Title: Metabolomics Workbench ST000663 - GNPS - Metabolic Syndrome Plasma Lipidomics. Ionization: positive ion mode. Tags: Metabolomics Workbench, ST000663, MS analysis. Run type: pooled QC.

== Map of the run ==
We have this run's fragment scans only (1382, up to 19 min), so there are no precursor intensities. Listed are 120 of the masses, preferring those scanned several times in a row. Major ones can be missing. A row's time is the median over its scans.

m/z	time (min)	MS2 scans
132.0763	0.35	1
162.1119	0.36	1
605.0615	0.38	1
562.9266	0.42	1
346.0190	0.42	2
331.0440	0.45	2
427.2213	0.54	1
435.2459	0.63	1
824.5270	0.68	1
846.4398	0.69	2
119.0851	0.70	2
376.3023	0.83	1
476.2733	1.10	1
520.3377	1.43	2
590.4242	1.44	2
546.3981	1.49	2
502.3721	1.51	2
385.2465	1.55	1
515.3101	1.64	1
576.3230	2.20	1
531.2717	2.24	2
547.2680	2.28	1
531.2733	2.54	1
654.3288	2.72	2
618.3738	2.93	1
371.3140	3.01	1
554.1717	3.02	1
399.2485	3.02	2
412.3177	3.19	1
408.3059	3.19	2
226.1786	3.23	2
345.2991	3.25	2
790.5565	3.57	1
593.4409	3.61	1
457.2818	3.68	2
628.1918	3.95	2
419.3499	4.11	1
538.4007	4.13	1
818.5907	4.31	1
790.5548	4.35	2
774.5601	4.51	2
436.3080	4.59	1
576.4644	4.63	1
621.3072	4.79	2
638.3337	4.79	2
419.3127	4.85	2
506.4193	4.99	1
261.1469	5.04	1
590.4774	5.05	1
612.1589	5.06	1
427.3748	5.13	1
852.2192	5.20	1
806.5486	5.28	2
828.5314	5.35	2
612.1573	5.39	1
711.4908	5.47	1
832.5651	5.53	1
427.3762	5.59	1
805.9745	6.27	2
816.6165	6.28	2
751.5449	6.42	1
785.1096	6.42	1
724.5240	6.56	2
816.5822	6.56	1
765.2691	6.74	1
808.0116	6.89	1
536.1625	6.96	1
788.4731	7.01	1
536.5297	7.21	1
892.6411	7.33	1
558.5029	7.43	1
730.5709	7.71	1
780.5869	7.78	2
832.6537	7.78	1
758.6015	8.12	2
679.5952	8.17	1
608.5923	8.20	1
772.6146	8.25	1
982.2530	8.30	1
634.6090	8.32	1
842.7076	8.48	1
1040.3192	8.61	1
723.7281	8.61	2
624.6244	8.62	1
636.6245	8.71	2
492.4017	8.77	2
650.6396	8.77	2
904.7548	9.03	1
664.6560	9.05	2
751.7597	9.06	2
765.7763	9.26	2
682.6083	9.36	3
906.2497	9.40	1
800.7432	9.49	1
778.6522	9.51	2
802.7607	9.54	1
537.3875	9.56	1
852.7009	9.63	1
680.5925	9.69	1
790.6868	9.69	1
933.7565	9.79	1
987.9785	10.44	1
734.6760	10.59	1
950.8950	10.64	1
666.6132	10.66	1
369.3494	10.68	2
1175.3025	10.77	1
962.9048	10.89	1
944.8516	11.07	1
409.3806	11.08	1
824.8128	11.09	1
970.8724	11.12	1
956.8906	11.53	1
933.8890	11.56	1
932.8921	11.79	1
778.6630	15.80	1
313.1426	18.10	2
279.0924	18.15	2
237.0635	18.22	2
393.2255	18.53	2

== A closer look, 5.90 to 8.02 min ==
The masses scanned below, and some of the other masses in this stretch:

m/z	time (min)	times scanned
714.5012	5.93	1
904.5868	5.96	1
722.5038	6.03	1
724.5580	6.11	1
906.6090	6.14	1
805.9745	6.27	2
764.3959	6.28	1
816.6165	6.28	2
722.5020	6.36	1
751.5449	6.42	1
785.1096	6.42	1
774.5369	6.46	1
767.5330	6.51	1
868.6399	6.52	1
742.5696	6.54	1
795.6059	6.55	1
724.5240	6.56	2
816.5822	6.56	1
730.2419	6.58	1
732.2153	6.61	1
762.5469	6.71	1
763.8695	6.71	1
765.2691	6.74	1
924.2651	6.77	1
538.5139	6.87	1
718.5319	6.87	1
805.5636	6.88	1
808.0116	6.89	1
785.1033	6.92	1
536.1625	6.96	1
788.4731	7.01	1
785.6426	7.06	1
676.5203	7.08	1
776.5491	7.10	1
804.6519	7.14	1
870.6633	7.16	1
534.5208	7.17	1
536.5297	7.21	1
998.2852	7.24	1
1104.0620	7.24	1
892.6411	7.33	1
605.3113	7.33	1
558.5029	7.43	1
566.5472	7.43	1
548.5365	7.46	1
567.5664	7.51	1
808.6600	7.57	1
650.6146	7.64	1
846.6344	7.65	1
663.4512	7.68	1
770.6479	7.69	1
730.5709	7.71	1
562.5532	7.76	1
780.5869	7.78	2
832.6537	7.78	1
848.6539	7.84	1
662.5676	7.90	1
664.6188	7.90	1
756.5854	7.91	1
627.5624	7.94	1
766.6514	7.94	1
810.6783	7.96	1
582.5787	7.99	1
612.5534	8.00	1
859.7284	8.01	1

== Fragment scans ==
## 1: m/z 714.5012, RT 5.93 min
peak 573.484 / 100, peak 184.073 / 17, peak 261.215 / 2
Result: Tentative composition C39H73NO8P+. Class: Glycerophospholipids.
Peak formulas, by exact mass:
- 184.073 C5H15NO4P+
- 573.484 C37H65O4+ loss of C2H8NO4P

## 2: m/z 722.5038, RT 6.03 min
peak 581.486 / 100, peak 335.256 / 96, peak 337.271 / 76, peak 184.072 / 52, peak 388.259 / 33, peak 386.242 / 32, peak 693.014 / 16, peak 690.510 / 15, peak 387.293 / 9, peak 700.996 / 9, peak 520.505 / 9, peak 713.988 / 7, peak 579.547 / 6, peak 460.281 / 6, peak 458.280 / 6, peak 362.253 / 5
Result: Composition C41H73NO7P+; not identified further.
Peak formulas, by exact mass:
- 184.072 C5H15NO4P+
- 335.256 C21H35O3+
- 337.271 C21H37O3+
- 388.259 C20H39NO4P+
- 460.281 C23H43NO6P+

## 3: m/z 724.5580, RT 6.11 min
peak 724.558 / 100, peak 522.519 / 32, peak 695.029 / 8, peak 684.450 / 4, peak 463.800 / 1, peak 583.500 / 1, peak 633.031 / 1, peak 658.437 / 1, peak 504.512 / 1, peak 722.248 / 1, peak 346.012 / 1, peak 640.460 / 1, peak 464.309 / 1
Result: Candidate ion formulas, none certain: C42H79NO6P+, score 0.15.

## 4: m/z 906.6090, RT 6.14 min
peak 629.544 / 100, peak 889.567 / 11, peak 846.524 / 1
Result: Tentative composition C47H89NO13P+. This scan alone may not settle the call.

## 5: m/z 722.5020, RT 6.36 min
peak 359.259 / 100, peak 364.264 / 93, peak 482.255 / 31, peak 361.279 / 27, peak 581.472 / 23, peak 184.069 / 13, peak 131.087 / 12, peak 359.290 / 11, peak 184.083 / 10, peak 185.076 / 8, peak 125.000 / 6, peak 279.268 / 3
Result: Composition C41H73NO7P+; not identified further.
Peak formulas, by exact mass:
- 125.000 C2H6O4P+
- 131.087 C10H11+
- 359.259 C23H35O3+
- 581.472 C35H66O4P+ loss of C6H7NO3

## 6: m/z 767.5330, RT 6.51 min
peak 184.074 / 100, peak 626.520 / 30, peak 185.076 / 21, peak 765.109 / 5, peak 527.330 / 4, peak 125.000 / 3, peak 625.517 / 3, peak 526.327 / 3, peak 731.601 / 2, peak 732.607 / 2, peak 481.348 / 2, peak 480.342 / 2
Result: Composition C43H77NO8P+; not identified further. What was isolated is the M+1 isotope of that ion.

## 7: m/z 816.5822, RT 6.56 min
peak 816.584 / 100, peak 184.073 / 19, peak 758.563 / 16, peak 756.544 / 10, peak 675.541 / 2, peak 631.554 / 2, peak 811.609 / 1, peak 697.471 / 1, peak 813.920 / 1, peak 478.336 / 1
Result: ether phosphatidylcholine; PC O-40:8; C48H82NO7P; [M+H]+.
Peak formulas, by exact mass:
- 184.073 C5H15NO4P+
- 816.584 precursor

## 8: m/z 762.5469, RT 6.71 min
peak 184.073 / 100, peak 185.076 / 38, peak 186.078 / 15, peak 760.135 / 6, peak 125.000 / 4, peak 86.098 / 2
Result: Tentative composition C44H77NO7P+.
Peak formulas, by exact mass:
- 125.000 C2H6O4P+
- 184.073 C5H15NO4P+

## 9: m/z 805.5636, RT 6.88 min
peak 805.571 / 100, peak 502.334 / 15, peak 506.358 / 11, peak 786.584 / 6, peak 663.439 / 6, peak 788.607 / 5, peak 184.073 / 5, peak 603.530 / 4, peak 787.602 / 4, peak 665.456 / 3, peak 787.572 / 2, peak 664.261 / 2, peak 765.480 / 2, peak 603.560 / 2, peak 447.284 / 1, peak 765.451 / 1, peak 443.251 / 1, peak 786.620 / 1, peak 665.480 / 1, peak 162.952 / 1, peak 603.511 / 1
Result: Tentative composition C42H82N2O10P+.

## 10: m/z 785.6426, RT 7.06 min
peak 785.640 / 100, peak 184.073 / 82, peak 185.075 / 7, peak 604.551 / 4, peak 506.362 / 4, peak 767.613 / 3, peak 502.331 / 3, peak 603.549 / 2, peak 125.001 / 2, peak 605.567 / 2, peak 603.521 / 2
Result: Probably SM 40:2;O2, C45H89N2O6P, as [M+H]+.
Peak formulas, by exact mass:
- 184.073 C5H15NO4P+
- 506.362 C26H53NO6P+

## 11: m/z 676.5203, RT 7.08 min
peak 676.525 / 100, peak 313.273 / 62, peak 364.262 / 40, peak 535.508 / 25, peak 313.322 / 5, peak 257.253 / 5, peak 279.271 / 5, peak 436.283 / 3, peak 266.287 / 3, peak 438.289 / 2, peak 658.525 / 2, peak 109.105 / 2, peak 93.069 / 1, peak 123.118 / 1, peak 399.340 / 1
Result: Tentatively the lipid PE O-32:1 (C37H74NO7P, [M+H]+).
Peak formulas, by exact mass:
- 313.273 C19H37O3+
- 436.283 C21H43NO6P+
- 535.508 C35H67O3+ loss of C2H8NO4P
- 676.525 precursor

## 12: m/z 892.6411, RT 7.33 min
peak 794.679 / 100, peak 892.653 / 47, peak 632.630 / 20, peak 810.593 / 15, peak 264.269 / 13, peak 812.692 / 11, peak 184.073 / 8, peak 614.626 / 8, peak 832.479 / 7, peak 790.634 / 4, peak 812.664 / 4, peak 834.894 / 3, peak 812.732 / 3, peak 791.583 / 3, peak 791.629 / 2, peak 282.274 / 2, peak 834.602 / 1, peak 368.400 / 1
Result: Composition C48H94NO11S+; not identified further.

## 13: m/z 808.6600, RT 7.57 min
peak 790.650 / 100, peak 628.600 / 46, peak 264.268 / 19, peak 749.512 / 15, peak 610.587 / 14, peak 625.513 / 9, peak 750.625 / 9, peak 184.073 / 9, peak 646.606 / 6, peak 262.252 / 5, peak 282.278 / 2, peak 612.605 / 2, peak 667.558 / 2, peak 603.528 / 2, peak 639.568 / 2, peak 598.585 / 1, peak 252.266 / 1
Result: Likely formula C48H89NO8 ([M+H]+, ion C48H90NO8+).
Peak formulas, by exact mass:
- 262.252 C18H32N+
- 264.268 C18H34N+
- 628.600 C42H78NO2+ loss of C6H12O6
- 750.625 C45H84NO7+ loss of C3H6O
- 790.650 C48H88NO7+ loss of H2O

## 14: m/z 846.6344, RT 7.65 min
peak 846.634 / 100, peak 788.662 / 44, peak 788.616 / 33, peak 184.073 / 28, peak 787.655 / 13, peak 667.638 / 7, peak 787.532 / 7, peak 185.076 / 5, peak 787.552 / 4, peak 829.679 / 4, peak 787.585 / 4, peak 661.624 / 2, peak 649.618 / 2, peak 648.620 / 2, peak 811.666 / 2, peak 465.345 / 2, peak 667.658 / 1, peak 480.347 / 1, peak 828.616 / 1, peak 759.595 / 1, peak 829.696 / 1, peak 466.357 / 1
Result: Tentative composition C48H90NNaO7P+. Another ion of the same compound would help confirm this.

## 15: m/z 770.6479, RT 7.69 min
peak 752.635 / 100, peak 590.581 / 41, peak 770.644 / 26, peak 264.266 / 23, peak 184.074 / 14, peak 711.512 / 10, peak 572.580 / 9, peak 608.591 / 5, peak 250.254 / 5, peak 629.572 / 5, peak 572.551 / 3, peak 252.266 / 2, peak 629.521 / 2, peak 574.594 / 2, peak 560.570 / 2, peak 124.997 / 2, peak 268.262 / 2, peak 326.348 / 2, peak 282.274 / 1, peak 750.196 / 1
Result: Likely formula C45H87NO8 ([M+H]+, ion C45H88NO8+).
Peak formulas, by exact mass:
- 250.254 C17H32N+
- 572.580 C39H74NO+ loss of C6H14O7
- 629.572 C38H77O6+ loss of C7H11NO2
- 752.635 C45H86NO7+ loss of H2O
- 770.644 precursor

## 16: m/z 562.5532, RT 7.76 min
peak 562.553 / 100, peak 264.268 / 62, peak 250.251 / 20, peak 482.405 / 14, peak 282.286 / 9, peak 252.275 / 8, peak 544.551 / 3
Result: Fragments are those of a ceramide. Mass fits Cer 37:1;O2, C37H73NO3, as [M+H-H2O]+.
Peak formulas, by exact mass:
- 250.251 C17H32N+
- 264.268 C18H34N+
- 562.553 precursor

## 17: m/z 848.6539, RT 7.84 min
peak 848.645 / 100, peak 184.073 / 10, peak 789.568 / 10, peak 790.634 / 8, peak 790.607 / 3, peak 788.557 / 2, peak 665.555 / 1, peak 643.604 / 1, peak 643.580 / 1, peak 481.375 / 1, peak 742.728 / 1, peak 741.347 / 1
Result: Tentative composition C50H91NO7P+.

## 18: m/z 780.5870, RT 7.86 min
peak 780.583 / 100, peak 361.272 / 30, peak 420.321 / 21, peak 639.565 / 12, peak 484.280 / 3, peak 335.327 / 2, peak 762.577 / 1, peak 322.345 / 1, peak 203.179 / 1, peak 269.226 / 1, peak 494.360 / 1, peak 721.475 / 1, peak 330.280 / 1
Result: Likely formula C45H82NO7P ([M+H]+, ion C45H83NO7P+). Class: Glycerophospholipids.
Peak formulas, by exact mass:
- 322.345 C22H44N+
- 361.272 C23H37O3+
- 420.321 C22H47NO4P+
- 484.280 C25H43NO6P+
- 762.577 C45H81NO6P+ loss of H2O
- 780.583 precursor

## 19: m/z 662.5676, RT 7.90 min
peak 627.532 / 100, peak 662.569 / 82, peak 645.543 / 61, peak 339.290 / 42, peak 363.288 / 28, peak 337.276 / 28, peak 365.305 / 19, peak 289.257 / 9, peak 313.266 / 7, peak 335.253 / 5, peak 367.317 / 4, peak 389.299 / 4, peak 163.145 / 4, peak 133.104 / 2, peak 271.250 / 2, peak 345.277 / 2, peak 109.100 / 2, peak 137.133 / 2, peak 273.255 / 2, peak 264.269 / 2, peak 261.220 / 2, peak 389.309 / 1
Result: Composition C41H76NO5+; not identified further. Class: Glycerolipids.
Peak formulas, by exact mass:
- 339.290 C21H39O3+
- 363.288 C23H39O3+
- 365.305 C23H41O3+
- 627.532 C41H71O4+ loss of H2O + NH3
- 645.543 C41H73O5+ loss of NH3
- 662.569 precursor

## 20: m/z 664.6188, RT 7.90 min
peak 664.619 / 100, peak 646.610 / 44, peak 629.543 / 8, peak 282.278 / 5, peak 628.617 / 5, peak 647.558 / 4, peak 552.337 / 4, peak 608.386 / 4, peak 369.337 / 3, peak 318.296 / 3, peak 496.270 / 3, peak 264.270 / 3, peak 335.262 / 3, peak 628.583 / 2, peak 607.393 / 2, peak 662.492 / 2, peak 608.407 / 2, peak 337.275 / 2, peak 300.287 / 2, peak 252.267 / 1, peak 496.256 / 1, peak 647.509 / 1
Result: Probably Cer 42:2;O3, C42H81NO4, as [M+H]+.
Peak formulas, by exact mass:
- 264.270 C18H34N+
- 282.278 C18H36NO+
- 369.337 C23H45O3+
- 646.610 C42H80NO3+ loss of H2O
- 664.619 precursor

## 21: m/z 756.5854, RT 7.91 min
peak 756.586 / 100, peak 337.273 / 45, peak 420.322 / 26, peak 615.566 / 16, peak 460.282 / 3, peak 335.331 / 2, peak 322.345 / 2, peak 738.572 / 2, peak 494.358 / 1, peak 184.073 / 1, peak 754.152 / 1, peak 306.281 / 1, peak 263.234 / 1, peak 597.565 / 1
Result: Likely formula C43H82NO7P ([M+H]+, ion C43H83NO7P+).
Peak formulas, by exact mass:
- 335.331 C23H43O+
- 337.273 C21H37O3+
- 420.322 C22H47NO4P+
- 460.282 C23H43NO6P+
- 756.586 precursor

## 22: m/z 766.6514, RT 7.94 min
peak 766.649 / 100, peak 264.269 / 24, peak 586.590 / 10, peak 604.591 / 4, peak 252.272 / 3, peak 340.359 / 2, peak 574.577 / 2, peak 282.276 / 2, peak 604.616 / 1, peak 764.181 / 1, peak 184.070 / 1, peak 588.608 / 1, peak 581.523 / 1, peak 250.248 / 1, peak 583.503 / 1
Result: Likely formula C46H89NO8 ([M+H-H2O]+, ion C46H88NO7+).
Peak formulas, by exact mass:
- 264.269 C18H34N+
- 340.359 C22H46NO+
- 586.590 C40H76NO+ loss of C6H12O6
- 588.608 C40H78NO+ loss of C6H10O6
- 766.649 precursor

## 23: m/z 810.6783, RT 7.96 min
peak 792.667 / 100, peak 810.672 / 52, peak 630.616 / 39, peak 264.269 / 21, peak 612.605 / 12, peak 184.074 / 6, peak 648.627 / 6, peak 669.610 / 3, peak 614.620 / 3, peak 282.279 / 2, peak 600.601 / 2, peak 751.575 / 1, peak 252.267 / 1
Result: [M+H]+ of C48H91NO8. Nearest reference: HexCer 18:1;O2/24:1; the fit is partial.
Peak formulas, by exact mass:
- 252.267 C17H34N+
- 264.269 C18H34N+
- 282.279 C18H36NO+
- 614.620 C42H80NO+ loss of C6H12O7
- 630.616 C42H80NO2+ loss of C6H12O6
- 792.667 C48H90NO7+ loss of H2O
- 810.672 precursor

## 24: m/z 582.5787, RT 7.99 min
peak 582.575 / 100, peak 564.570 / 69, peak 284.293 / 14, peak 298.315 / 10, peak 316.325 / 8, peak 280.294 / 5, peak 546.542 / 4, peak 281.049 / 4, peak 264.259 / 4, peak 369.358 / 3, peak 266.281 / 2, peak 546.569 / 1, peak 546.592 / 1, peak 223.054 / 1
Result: Precursor loses H2O to 564.570. Candidate ion formulas, none certain: C37H76NO3+, score 0.92. Top candidate: [M+H]+ of C37H75NO3. Under C37H76NO3+: fragments: 564.570 C37H74NO2+, 284.293 C18H38NO+.

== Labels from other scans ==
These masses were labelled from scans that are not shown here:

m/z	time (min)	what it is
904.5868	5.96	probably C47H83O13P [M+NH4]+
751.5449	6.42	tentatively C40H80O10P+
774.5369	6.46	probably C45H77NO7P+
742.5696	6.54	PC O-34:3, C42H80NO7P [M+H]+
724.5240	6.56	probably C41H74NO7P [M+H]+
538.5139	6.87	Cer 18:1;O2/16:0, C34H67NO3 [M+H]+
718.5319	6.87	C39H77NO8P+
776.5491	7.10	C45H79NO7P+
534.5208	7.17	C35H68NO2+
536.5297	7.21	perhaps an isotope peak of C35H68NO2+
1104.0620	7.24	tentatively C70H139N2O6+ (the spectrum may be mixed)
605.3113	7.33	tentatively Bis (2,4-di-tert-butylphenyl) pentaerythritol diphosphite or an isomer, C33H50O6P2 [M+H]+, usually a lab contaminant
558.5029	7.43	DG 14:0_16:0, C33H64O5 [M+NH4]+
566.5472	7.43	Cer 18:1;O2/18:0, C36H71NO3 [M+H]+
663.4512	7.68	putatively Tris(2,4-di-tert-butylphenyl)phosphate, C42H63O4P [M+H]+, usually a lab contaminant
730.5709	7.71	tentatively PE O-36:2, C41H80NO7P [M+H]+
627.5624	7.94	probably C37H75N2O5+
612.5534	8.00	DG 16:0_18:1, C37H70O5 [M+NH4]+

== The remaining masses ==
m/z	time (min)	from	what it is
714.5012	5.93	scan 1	tentatively C39H73NO8P+
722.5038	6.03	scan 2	C41H73NO7P+
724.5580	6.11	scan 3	unassigned
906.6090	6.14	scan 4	tentatively C47H89NO13P+
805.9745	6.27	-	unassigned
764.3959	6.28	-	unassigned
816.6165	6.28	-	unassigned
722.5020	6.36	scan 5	C41H73NO7P+
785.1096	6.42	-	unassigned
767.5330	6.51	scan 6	perhaps an isotope peak of C43H77NO8P+
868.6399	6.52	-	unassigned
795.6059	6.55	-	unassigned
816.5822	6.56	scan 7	PC O-40:8, C48H82NO7P [M+H]+
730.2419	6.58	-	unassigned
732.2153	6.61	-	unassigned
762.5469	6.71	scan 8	tentatively C44H77NO7P+
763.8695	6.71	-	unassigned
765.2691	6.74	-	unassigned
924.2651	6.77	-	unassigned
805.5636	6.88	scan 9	tentatively C42H82N2O10P+
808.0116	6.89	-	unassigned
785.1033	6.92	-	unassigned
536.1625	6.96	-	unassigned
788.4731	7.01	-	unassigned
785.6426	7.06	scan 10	likely SM 40:2;O2, C45H89N2O6P [M+H]+
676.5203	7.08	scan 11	tentatively PE O-32:1, C37H74NO7P [M+H]+
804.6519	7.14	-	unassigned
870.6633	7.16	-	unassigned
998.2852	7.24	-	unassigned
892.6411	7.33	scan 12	probably C48H94NO11S+
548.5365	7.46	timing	probably [M+H-H2O]+ of the molecule that gives 566.5472 (Cer 18:1;O2/18:0)
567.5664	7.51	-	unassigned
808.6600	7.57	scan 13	probably C48H89NO8 [M+H]+
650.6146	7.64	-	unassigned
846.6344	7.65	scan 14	tentatively C48H90NNaO7P+
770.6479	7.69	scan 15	probably C45H87NO8 [M+H]+
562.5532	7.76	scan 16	Cer 37:1;O2, C37H73NO3 [M+H-H2O]+
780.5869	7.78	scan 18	probably C45H82NO7P [M+H]+
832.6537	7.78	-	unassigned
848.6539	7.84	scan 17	tentatively C50H91NO7P+
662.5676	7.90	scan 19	C41H76NO5+
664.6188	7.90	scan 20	likely Cer 42:2;O3, C42H81NO4 [M+H]+
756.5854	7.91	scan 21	probably C43H82NO7P [M+H]+
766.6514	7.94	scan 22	probably C46H89NO8 [M+H-H2O]+
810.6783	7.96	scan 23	tentatively HexCer 18:1;O2/24:1 or an isomer, C48H91NO8 [M+H]+
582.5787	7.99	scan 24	unassigned
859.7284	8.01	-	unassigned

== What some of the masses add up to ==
- At 7.43 min, 2 masses probably come from one molecule, Cer 18:1;O2/18:0 (C36H71NO3): 566.5472 [M+H]+ and 548.5365 [M+H-H2O]+.